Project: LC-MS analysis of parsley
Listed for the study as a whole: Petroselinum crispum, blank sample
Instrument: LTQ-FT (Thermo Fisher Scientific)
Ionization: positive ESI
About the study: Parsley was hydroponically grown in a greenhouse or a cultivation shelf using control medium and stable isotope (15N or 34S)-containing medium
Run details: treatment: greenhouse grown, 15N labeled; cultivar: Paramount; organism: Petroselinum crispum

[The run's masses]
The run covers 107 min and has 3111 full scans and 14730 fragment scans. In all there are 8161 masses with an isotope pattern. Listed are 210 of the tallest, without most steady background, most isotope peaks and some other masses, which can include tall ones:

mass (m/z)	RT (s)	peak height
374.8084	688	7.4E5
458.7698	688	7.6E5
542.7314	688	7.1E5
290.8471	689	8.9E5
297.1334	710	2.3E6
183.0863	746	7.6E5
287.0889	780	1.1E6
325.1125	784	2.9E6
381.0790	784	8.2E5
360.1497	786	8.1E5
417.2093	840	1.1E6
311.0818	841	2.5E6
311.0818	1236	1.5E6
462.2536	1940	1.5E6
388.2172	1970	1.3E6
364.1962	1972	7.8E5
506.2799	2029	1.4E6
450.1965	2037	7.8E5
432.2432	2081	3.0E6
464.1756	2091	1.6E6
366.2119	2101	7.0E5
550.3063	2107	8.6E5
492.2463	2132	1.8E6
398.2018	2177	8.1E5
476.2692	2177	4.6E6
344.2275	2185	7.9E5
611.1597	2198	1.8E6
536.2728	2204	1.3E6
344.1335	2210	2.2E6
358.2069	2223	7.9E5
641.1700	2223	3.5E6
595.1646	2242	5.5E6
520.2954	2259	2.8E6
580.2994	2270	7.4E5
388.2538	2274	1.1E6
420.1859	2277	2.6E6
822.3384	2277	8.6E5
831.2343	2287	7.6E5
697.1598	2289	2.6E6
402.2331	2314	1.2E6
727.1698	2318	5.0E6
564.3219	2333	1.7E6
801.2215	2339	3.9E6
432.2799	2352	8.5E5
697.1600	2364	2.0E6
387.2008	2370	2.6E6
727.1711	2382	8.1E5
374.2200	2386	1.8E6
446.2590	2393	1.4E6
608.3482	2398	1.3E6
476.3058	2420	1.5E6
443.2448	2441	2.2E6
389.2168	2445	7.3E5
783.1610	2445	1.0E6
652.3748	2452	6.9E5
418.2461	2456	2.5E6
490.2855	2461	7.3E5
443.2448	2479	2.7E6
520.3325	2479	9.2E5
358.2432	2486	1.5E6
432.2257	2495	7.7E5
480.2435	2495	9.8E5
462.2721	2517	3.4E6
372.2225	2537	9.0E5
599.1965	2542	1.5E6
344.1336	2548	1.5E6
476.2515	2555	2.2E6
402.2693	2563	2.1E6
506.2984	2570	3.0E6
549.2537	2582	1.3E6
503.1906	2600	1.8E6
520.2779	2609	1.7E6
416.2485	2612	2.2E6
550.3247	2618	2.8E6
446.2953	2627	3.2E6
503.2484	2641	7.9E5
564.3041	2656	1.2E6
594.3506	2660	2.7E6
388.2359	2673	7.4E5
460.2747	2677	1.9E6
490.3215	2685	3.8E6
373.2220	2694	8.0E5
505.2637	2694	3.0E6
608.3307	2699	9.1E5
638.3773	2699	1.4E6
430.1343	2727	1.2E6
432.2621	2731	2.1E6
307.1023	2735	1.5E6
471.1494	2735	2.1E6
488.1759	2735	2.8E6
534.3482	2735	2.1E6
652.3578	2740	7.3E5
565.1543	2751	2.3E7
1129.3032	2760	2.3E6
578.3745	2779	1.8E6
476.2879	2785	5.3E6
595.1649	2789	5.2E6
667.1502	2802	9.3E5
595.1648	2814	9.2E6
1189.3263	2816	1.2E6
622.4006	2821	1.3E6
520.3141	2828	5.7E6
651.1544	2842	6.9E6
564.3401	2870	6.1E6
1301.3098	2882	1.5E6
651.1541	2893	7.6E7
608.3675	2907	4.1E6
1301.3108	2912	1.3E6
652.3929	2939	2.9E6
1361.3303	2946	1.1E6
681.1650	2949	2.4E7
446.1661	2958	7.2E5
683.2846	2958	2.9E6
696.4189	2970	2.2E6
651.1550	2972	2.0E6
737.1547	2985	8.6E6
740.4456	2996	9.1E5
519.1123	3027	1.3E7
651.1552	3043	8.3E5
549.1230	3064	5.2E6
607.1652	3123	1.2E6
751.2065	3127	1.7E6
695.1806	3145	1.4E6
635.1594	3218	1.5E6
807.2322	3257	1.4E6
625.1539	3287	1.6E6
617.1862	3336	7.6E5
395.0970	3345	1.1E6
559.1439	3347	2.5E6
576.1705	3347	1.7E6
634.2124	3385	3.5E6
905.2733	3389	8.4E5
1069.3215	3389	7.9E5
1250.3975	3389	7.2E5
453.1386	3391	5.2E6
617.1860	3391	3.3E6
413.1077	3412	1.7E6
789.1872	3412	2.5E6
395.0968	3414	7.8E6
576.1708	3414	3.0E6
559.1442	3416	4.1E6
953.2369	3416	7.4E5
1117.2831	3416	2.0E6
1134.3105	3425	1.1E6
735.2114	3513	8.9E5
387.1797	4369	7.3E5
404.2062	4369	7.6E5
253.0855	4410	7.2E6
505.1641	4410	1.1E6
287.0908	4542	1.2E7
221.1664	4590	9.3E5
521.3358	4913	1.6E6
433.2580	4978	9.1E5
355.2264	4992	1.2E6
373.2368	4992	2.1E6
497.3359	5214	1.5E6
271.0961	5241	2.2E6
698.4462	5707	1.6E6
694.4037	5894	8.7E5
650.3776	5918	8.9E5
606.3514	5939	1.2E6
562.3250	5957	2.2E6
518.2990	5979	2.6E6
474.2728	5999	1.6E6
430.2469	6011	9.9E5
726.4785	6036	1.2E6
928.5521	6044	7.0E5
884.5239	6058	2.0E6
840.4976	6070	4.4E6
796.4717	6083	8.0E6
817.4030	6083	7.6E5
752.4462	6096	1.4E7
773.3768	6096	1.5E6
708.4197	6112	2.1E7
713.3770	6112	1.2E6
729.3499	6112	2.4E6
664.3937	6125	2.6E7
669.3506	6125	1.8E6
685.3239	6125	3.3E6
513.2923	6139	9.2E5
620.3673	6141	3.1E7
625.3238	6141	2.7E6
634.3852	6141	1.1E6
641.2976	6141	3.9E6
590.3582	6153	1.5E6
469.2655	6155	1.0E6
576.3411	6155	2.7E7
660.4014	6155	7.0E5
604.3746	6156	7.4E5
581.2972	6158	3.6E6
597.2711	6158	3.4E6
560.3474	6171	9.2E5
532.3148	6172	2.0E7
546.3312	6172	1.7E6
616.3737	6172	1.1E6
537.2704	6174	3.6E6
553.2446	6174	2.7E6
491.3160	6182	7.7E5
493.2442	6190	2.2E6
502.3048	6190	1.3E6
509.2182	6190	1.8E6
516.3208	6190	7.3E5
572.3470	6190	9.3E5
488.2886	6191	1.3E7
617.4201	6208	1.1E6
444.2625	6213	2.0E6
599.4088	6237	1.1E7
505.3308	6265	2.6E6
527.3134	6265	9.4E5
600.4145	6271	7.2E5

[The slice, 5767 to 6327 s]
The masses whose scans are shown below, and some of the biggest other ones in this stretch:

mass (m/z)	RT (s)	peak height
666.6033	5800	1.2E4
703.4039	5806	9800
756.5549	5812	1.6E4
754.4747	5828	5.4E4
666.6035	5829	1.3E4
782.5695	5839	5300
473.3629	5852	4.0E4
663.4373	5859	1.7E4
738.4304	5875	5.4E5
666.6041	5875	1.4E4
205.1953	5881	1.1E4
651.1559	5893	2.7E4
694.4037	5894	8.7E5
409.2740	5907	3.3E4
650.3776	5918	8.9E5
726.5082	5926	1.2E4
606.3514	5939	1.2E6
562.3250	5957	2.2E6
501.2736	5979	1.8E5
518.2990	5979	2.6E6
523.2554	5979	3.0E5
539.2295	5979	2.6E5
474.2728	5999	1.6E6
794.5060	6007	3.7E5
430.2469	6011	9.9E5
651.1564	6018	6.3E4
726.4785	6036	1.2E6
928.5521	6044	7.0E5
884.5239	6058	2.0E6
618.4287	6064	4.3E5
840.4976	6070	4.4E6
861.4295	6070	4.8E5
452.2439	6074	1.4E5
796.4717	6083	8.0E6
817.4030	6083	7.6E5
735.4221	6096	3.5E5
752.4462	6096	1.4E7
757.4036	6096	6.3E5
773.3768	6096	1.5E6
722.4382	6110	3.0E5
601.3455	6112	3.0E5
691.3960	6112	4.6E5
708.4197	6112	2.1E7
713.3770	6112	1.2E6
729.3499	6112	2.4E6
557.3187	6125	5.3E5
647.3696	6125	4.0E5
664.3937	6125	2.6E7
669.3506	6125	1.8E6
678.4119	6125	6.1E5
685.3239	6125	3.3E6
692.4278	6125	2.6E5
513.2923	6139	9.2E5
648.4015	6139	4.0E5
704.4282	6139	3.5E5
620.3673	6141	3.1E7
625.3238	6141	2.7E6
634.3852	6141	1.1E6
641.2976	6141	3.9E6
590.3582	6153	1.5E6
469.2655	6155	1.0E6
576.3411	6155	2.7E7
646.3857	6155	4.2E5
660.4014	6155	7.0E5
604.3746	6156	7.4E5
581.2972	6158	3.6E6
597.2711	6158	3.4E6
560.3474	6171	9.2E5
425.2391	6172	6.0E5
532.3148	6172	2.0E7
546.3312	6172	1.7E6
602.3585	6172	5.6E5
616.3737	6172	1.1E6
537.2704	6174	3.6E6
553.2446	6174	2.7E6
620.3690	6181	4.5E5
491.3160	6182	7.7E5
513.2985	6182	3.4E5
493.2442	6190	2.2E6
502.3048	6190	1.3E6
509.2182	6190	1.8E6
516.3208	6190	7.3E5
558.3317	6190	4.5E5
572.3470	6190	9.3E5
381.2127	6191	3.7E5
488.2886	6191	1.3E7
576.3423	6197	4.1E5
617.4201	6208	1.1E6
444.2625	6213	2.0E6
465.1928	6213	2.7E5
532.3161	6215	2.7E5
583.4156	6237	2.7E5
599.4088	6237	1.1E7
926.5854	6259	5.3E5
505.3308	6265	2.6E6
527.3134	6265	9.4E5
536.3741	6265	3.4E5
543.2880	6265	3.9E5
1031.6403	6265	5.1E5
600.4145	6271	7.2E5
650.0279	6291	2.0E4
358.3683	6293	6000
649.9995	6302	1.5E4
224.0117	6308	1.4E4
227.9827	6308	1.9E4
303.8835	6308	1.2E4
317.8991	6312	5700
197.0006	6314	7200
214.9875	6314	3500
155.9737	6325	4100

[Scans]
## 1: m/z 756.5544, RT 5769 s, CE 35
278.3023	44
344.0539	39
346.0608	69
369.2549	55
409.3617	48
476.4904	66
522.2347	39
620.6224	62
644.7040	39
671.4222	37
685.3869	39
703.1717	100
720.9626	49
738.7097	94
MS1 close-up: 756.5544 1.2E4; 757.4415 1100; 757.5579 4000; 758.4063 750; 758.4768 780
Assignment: Tentative composition C42H79NO8P+. Some main peaks are unassigned, so the spectrum may be mixed.

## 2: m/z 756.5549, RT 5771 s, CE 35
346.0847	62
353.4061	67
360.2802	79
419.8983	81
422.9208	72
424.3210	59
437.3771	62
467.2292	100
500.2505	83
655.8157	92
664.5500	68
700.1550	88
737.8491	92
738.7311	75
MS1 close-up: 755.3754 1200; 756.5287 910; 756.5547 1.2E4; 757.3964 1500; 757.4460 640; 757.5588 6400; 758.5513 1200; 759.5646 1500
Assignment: Tentative composition C42H79NO8P+. A better scan would help confirm this. Some main peaks are unassigned, so the spectrum may be mixed.

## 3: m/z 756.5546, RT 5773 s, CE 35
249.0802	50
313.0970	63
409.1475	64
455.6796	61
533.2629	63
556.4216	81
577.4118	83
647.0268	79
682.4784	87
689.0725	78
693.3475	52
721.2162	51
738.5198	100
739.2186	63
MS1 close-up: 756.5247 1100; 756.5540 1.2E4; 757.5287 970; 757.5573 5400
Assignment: Tentative composition C42H79NO8P+. A better scan would help confirm this. Some main peaks are unassigned, so the spectrum may be mixed.

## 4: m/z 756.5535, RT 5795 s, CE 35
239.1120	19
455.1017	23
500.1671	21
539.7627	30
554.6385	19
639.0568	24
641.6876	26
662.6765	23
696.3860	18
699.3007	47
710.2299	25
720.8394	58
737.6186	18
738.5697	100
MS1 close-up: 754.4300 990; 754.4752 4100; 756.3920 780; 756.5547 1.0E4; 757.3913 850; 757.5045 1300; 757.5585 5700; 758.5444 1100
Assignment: Tentative composition C42H79NO8P+. Some main peaks are unassigned, so the spectrum may be mixed.

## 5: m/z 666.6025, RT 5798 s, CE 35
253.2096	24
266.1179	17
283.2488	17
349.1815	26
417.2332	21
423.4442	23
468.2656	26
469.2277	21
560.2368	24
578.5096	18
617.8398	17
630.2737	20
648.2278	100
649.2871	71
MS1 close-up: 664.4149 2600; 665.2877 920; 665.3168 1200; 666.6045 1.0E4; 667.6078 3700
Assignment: Tentative composition C41H80NO5+. A better scan would help confirm this. Some main peaks are unassigned, so the spectrum may be mixed.

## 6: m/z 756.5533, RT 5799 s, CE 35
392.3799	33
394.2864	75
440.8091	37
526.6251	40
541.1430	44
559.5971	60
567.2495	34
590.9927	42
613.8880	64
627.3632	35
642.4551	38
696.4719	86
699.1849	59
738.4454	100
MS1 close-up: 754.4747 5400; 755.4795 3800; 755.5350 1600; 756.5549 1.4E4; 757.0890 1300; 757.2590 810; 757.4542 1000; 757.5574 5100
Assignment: Tentative composition C42H79NO8P+. Some main peaks are unassigned, so the spectrum may be mixed.

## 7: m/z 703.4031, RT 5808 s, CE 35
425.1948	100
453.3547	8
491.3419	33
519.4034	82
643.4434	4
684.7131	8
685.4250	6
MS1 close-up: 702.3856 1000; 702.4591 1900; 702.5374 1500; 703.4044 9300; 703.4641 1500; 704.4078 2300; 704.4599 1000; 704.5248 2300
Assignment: Formula candidates: C33H60N4O10P+, score 0.23. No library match.

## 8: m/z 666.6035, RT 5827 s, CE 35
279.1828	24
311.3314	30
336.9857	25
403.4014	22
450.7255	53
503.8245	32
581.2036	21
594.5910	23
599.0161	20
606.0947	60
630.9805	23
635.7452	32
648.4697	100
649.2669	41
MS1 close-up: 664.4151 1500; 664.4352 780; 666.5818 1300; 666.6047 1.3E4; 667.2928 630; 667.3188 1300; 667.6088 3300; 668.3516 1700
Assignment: Tentative composition C41H80NO5+. A better scan would help confirm this. Some main peaks are unassigned, so the spectrum may be mixed.

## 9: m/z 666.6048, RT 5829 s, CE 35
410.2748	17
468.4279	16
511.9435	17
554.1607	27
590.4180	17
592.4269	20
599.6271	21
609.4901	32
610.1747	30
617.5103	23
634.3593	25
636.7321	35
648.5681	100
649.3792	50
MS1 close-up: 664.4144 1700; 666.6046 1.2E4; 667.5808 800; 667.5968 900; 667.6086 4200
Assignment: Tentative composition C41H80NO5+. A better scan would help confirm this. Some main peaks are unassigned, so the spectrum may be mixed.

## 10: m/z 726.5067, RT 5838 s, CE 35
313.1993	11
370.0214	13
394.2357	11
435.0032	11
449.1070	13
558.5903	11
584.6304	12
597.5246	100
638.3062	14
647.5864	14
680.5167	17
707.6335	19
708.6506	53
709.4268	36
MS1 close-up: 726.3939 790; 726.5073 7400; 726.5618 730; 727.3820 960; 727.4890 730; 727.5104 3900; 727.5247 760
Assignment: Tentative composition C40H73NO8P+. Some main peaks are unassigned, so the spectrum may be mixed.

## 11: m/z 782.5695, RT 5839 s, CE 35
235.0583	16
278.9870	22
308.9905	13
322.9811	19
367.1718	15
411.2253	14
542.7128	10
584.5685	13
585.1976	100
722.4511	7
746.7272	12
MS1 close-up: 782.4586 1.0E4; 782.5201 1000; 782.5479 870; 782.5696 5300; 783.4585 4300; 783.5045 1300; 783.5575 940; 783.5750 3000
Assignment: Tentative composition C44H81NO8P+. Some main peaks are unassigned, so the spectrum may be mixed. The spectrum may be mixed.

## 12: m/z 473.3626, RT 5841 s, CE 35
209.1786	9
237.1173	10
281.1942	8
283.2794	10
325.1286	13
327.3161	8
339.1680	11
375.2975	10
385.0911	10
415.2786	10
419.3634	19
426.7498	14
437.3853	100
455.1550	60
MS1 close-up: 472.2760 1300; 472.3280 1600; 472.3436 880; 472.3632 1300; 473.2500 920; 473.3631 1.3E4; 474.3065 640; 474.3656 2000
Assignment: Tentative composition C30H49O4+. A better scan would help confirm this. Some main peaks are unassigned, so the spectrum may be mixed.

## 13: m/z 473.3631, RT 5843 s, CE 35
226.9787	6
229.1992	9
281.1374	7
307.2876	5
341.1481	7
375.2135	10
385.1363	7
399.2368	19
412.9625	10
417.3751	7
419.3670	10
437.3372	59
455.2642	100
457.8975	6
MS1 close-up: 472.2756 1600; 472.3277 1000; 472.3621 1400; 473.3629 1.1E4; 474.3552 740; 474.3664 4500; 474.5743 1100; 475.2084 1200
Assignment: Tentative composition C30H49O4+. A better scan would help confirm this. Some main peaks are unassigned, so the spectrum may be mixed.

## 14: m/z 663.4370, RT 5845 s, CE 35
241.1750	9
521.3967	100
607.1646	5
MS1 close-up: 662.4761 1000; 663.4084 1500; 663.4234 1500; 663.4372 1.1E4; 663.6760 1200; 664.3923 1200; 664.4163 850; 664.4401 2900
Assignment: Formula candidates: C40H59N2O6+, score 0.09. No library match.

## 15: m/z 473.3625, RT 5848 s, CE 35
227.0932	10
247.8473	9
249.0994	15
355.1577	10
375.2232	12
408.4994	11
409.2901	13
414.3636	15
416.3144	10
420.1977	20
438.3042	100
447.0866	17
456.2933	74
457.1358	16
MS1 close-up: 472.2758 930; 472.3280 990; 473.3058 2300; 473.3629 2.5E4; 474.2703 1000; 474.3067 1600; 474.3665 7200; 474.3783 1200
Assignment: Tentative composition C30H49O4+. A better scan would help confirm this. Some main peaks are unassigned, so the spectrum may be mixed.

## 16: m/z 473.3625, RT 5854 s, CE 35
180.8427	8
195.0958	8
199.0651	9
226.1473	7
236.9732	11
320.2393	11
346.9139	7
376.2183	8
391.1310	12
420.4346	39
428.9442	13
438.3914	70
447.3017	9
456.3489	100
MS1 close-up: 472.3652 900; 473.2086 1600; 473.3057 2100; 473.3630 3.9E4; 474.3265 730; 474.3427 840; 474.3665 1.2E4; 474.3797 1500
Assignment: Tentative composition C30H49O4+. Some main peaks are unassigned, so the spectrum may be mixed.

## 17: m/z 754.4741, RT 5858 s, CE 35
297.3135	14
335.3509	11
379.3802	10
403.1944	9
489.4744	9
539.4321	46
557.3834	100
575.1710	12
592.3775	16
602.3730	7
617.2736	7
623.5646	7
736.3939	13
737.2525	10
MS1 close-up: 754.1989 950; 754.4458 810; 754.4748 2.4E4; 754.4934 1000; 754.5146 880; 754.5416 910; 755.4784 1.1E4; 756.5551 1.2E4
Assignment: Tentative composition C40H68NO12+. Confidence 0.54.
Peak assignments:
539.4321 C32H59O6+
557.3834 C34H53O6+
592.3775 C37H52O6+•

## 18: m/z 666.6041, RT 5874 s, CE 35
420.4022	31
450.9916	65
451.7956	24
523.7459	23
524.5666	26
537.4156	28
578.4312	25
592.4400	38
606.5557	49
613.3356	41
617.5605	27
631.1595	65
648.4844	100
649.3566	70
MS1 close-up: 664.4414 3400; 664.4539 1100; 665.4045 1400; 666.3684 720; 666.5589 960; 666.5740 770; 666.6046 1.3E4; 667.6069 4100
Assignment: Tentative composition C41H80NO5+. A better scan would help confirm this. Some main peaks are unassigned, so the spectrum may be mixed.

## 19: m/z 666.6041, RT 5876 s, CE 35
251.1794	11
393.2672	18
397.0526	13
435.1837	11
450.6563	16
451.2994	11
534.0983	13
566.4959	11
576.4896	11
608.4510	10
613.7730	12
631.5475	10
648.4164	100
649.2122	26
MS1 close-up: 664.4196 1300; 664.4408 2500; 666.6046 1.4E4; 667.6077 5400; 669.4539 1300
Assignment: Tentative composition C41H80NO5+. A better scan would help confirm this. Some main peaks are unassigned, so the spectrum may be mixed.

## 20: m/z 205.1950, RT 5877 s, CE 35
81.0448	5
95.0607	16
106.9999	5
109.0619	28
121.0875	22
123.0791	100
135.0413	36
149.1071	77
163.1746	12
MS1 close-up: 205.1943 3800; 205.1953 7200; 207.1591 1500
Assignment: No formula scored well. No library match.

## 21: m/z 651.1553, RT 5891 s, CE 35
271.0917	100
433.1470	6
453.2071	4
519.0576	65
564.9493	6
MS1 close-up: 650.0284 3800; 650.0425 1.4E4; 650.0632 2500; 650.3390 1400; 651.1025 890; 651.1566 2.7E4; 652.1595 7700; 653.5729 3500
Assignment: Formula candidates: C21H37N2O17P2+, score 0.32. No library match.

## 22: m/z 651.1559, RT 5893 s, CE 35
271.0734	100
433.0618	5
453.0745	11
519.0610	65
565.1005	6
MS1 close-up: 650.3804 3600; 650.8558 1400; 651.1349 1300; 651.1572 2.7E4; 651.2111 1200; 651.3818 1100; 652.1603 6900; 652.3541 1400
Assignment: Formula candidates: C21H37N2O17P2+, score 0.35. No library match.

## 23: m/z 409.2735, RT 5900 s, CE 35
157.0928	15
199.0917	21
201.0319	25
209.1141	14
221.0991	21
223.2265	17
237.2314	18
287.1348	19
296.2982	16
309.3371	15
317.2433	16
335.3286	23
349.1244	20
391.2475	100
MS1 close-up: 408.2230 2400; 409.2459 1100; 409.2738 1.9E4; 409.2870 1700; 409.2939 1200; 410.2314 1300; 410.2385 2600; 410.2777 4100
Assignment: Tentative composition C27H37O3+. Some main peaks are unassigned, so the spectrum may be mixed.

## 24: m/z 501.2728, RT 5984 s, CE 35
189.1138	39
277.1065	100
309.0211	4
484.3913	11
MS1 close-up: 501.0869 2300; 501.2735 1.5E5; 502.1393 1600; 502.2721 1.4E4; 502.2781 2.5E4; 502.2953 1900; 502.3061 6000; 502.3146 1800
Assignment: Formula candidates: C23H41N4O6S+, score 0.27. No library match.

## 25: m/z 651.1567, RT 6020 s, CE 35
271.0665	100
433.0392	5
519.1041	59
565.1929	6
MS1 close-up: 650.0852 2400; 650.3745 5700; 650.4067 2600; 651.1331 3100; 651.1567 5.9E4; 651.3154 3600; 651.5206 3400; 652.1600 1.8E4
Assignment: Tentative composition C29H31O17+. Confidence 0.57.
Peak assignments:
271.0665 C8H15O10+
433.0392 C19H13O12+
Structure candidates, most likely first:
Malonylapiin, O=C(O)CC(=O)OCC1OC(Oc2cc(O)c3c(=O)cc(-c4ccc(O)cc4)oc3c2)C(OC2OCC(O)(CO)C2O)C(O)C1O as [M+H]+: 10%
O=C(O)CC(=O)OCC1OC(Oc2cc3c(O)cc(O)cc3[o+]c2-c2ccc(O)cc2)C(OC2OCC(O)C(O)C2O)C(O)C1O as [M]+: 5%
not listed: 85%

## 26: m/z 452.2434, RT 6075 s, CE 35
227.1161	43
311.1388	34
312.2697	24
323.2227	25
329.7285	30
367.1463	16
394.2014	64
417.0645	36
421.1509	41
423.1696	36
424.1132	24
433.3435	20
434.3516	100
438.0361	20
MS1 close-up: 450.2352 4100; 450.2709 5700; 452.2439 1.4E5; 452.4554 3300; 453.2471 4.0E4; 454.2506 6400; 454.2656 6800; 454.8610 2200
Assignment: No formula scored well. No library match.

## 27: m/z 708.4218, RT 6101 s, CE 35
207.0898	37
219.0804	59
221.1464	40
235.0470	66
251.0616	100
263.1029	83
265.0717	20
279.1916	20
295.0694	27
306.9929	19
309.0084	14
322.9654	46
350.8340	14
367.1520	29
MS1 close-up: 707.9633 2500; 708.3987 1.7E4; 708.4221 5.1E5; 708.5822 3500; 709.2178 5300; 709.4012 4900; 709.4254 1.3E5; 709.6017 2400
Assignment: No formula scored well. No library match.

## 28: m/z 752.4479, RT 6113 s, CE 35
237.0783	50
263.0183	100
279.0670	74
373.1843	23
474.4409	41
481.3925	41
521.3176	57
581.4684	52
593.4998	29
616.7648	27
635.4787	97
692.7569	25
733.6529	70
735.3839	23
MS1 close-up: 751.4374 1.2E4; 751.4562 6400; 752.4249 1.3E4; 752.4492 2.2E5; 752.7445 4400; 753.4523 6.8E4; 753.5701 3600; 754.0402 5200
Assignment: No formula scored well. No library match.

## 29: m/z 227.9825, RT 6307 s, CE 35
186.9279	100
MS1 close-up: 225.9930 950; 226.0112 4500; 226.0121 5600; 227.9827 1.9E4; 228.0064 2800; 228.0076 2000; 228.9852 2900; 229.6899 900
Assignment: Reads as inorganic or metal-containing ion. Confidence 0.65.

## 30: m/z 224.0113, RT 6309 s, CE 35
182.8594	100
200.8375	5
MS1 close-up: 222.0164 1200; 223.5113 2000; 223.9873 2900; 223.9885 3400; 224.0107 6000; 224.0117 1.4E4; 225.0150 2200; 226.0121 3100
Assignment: Reads as inorganic or metal-containing ion. Confidence 0.65.

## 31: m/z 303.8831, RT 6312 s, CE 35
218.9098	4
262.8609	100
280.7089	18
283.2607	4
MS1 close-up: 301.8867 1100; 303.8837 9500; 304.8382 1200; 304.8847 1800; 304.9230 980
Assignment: Reads as inorganic or metal-containing ion. Confidence 0.65.

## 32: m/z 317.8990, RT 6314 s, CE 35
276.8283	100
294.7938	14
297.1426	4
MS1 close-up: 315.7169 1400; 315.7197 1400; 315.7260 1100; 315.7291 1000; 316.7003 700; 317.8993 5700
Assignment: Reads as inorganic or metal-containing ion. Confidence 0.65.

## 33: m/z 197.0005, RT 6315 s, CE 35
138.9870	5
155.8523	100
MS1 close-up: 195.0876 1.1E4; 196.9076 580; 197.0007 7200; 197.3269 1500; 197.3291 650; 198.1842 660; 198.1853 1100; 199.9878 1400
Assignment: Reads as inorganic or metal-containing ion. Confidence 0.65.

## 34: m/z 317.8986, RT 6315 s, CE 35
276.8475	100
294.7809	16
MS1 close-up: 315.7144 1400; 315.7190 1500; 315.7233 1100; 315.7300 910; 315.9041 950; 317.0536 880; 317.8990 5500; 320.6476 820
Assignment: Reads as inorganic or metal-containing ion. Confidence 0.65.

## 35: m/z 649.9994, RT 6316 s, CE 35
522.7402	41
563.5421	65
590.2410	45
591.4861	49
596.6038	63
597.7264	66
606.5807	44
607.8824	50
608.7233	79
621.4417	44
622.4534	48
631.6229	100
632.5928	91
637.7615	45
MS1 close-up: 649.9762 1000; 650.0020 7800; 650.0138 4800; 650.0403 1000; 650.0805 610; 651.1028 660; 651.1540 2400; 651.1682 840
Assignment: Reads as inorganic or metal-containing ion. Confidence 0.65.

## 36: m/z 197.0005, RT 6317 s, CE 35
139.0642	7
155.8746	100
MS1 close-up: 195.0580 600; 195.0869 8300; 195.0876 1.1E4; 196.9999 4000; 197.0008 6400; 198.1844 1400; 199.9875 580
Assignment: Reads as inorganic or metal-containing ion. Confidence 0.65.

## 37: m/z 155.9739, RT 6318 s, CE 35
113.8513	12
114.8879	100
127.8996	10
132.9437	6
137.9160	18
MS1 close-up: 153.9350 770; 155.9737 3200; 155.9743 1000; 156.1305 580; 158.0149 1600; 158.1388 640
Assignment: Reads as inorganic or metal-containing ion. Confidence 0.65.

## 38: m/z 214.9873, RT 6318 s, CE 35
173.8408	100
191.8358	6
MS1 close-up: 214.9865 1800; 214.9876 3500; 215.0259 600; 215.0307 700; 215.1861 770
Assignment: Reads as inorganic or metal-containing ion. Confidence 0.65. The spectrum may be mixed.

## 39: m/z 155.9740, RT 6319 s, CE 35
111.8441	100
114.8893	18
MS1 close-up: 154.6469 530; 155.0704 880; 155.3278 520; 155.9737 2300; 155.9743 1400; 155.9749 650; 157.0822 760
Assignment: Reads as inorganic or metal-containing ion. Confidence 0.65. The spectrum may be mixed.

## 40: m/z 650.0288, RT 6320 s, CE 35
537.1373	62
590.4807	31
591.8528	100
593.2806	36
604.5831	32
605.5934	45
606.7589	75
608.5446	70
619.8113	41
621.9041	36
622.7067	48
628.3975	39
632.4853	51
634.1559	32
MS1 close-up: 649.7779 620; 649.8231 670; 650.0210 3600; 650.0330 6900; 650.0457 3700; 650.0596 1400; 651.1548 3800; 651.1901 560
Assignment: Reads as inorganic or metal-containing ion. Confidence 0.65. The spectrum may be mixed.

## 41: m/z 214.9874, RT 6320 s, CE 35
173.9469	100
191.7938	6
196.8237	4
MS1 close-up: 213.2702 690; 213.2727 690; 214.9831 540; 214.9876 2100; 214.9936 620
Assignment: Reads as inorganic or metal-containing ion. Confidence 0.65.

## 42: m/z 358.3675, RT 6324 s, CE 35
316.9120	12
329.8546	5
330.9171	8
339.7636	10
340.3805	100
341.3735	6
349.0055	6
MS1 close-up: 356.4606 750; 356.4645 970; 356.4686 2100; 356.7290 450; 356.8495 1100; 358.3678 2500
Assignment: Tentative composition C22H48NO2+. Some main peaks are unassigned, so the spectrum may be mixed.

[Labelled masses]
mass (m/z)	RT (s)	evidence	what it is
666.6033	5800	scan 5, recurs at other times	tentatively C41H80NO5+ (the spectrum may be mixed) (perhaps background, or a peak's tail)
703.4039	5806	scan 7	unassigned
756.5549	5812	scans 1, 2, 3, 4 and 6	tentatively C42H79NO8P+ (the spectrum may be mixed)
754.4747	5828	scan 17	tentatively C40H68NO12+
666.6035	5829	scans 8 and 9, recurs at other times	tentatively C41H80NO5+ (the spectrum may be mixed) (perhaps background, or a peak's tail)
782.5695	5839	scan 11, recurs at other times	tentatively C44H81NO8P+ (the spectrum may be mixed) (perhaps background, or a peak's tail)
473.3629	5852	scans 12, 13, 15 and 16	tentatively C30H49O4+ (the spectrum may be mixed)
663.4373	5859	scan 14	unassigned
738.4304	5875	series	likely a PEG-type polymer or detergent, in a series 44.026 Da apart in neutral mass
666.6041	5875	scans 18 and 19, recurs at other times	tentatively C41H80NO5+ (the spectrum may be mixed) (perhaps background, or a peak's tail)
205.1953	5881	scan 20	unassigned
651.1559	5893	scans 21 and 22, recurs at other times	unassigned (perhaps background, or a peak's tail)
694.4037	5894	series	likely a PEG-type polymer or detergent, in a series 44.026 Da apart in neutral mass
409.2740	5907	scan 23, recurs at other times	tentatively C27H37O3+ (the spectrum may be mixed) (perhaps background, or a peak's tail)
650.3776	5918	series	likely a PEG-type polymer or detergent, in a series 44.026 Da apart in neutral mass
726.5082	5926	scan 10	tentatively C40H73NO8P+ (the spectrum may be mixed)
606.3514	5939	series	likely a PEG-type polymer or detergent, in a series 44.026 Da apart in neutral mass
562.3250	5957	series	likely a PEG-type polymer or detergent, in a series 44.026 Da apart in neutral mass
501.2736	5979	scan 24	unassigned
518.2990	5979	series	likely a PEG-type polymer or detergent, in a series 44.026 Da apart in neutral mass
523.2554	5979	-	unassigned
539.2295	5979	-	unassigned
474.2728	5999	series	likely a PEG-type polymer or detergent, in a series 44.026 Da apart in neutral mass
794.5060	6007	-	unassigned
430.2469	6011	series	likely a PEG-type polymer or detergent, in a series 44.026 Da apart in neutral mass
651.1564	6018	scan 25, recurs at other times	tentatively C29H31O17+ (perhaps background, or a peak's tail)
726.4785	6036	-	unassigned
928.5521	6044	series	likely a PEG-type polymer or detergent, in a series 44.026 Da apart in neutral mass
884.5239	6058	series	likely a PEG-type polymer or detergent, in a series 44.026 Da apart in neutral mass
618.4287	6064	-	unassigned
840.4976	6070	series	likely a PEG-type polymer or detergent, in a series 44.026 Da apart in neutral mass
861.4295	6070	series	likely a PEG-type polymer or detergent, in a series 44.026 Da apart in neutral mass
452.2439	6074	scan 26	unassigned
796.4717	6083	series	likely a PEG-type polymer or detergent, in a series 44.026 Da apart in neutral mass
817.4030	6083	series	likely a PEG-type polymer or detergent, in a series 44.026 Da apart in neutral mass
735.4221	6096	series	likely a PEG-type polymer or detergent, in a series 44.026 Da apart in neutral mass
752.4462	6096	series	likely a PEG-type polymer or detergent, in a series 44.026 Da apart in neutral mass
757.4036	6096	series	likely a PEG-type polymer or detergent, in a series 44.026 Da apart in neutral mass
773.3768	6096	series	likely a PEG-type polymer or detergent, in a series 44.026 Da apart in neutral mass
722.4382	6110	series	likely a PEG-type polymer or detergent, in a series 44.026 Da apart in neutral mass
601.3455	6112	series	likely a PEG-type polymer or detergent, in a series 44.026 Da apart in neutral mass
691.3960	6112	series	likely a PEG-type polymer or detergent, in a series 44.026 Da apart in neutral mass
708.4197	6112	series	likely a PEG-type polymer or detergent, in a series 44.026 Da apart in neutral mass
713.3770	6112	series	likely a PEG-type polymer or detergent, in a series 44.026 Da apart in neutral mass
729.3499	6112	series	likely a PEG-type polymer or detergent, in a series 44.026 Da apart in neutral mass
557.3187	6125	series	likely a PEG-type polymer or detergent, in a series 44.026 Da apart in neutral mass
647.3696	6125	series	likely a PEG-type polymer or detergent, in a series 44.026 Da apart in neutral mass
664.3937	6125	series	likely a PEG-type polymer or detergent, in a series 44.026 Da apart in neutral mass
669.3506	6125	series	likely a PEG-type polymer or detergent, in a series 44.026 Da apart in neutral mass
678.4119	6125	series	likely a PEG-type polymer or detergent, in a series 44.026 Da apart in neutral mass
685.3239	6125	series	likely a PEG-type polymer or detergent, in a series 44.026 Da apart in neutral mass
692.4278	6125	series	likely a PEG-type polymer or detergent, in a series 44.026 Da apart in neutral mass
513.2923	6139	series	likely a PEG-type polymer or detergent, in a series 44.026 Da apart in neutral mass
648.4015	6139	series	likely a PEG-type polymer or detergent, in a series 44.026 Da apart in neutral mass
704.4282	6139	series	likely a PEG-type polymer or detergent, in a series 44.026 Da apart in neutral mass
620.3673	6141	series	likely a PEG-type polymer or detergent, in a series 44.026 Da apart in neutral mass
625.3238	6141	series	likely a PEG-type polymer or detergent, in a series 44.026 Da apart in neutral mass
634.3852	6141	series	likely a PEG-type polymer or detergent, in a series 44.026 Da apart in neutral mass
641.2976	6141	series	likely a PEG-type polymer or detergent, in a series 44.026 Da apart in neutral mass
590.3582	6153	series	likely a PEG-type polymer or detergent, in a series 44.026 Da apart in neutral mass
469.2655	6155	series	likely a PEG-type polymer or detergent, in a series 44.026 Da apart in neutral mass
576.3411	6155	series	likely a PEG-type polymer or detergent, in a series 44.026 Da apart in neutral mass
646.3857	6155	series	likely a PEG-type polymer or detergent, in a series 44.026 Da apart in neutral mass
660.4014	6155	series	likely a PEG-type polymer or detergent, in a series 44.026 Da apart in neutral mass
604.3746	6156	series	likely a PEG-type polymer or detergent, in a series 44.026 Da apart in neutral mass
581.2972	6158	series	likely a PEG-type polymer or detergent, in a series 44.026 Da apart in neutral mass
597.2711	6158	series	likely a PEG-type polymer or detergent, in a series 44.026 Da apart in neutral mass
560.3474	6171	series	likely a PEG-type polymer or detergent, in a series 44.026 Da apart in neutral mass
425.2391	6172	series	likely a PEG-type polymer or detergent, in a series 44.026 Da apart in neutral mass
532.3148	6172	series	likely a PEG-type polymer or detergent, in a series 44.026 Da apart in neutral mass
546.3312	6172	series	likely a PEG-type polymer or detergent, in a series 44.026 Da apart in neutral mass
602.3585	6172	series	likely a PEG-type polymer or detergent, in a series 44.026 Da apart in neutral mass
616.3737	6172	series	likely a PEG-type polymer or detergent, in a series 44.026 Da apart in neutral mass
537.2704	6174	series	likely a PEG-type polymer or detergent, in a series 44.026 Da apart in neutral mass
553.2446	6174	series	likely a PEG-type polymer or detergent, in a series 44.026 Da apart in neutral mass
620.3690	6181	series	likely a PEG-type polymer or detergent, in a series 44.026 Da apart in neutral mass
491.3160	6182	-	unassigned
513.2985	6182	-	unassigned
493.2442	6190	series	likely a PEG-type polymer or detergent, in a series 44.026 Da apart in neutral mass
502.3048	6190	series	likely a PEG-type polymer or detergent, in a series 44.026 Da apart in neutral mass
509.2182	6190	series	likely a PEG-type polymer or detergent, in a series 44.026 Da apart in neutral mass
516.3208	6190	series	likely a PEG-type polymer or detergent, in a series 44.026 Da apart in neutral mass
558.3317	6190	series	likely a PEG-type polymer or detergent, in a series 44.026 Da apart in neutral mass
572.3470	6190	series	likely a PEG-type polymer or detergent, in a series 44.026 Da apart in neutral mass
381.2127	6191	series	likely a PEG-type polymer or detergent, in a series 44.026 Da apart in neutral mass
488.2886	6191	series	likely a PEG-type polymer or detergent, in a series 44.026 Da apart in neutral mass
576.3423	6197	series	likely a PEG-type polymer or detergent, in a series 44.026 Da apart in neutral mass
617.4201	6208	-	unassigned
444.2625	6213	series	likely a PEG-type polymer or detergent, in a series 44.026 Da apart in neutral mass
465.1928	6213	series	likely a PEG-type polymer or detergent, in a series 44.026 Da apart in neutral mass
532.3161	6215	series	likely a PEG-type polymer or detergent, in a series 44.026 Da apart in neutral mass
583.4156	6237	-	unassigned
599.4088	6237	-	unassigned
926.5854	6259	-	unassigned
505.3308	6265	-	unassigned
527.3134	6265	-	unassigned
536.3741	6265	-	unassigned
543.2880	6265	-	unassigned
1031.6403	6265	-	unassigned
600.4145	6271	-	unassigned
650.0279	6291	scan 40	probably an inorganic or metal-containing ion
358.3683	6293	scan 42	tentatively C22H48NO2+ (the spectrum may be mixed)
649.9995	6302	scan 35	probably an inorganic or metal-containing ion
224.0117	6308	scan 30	probably an inorganic or metal-containing ion
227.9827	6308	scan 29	probably an inorganic or metal-containing ion
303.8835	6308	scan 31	probably an inorganic or metal-containing ion
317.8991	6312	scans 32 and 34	probably an inorganic or metal-containing ion
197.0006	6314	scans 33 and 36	probably an inorganic or metal-containing ion
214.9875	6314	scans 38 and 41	probably an inorganic or metal-containing ion
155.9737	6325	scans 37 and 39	probably an inorganic or metal-containing ion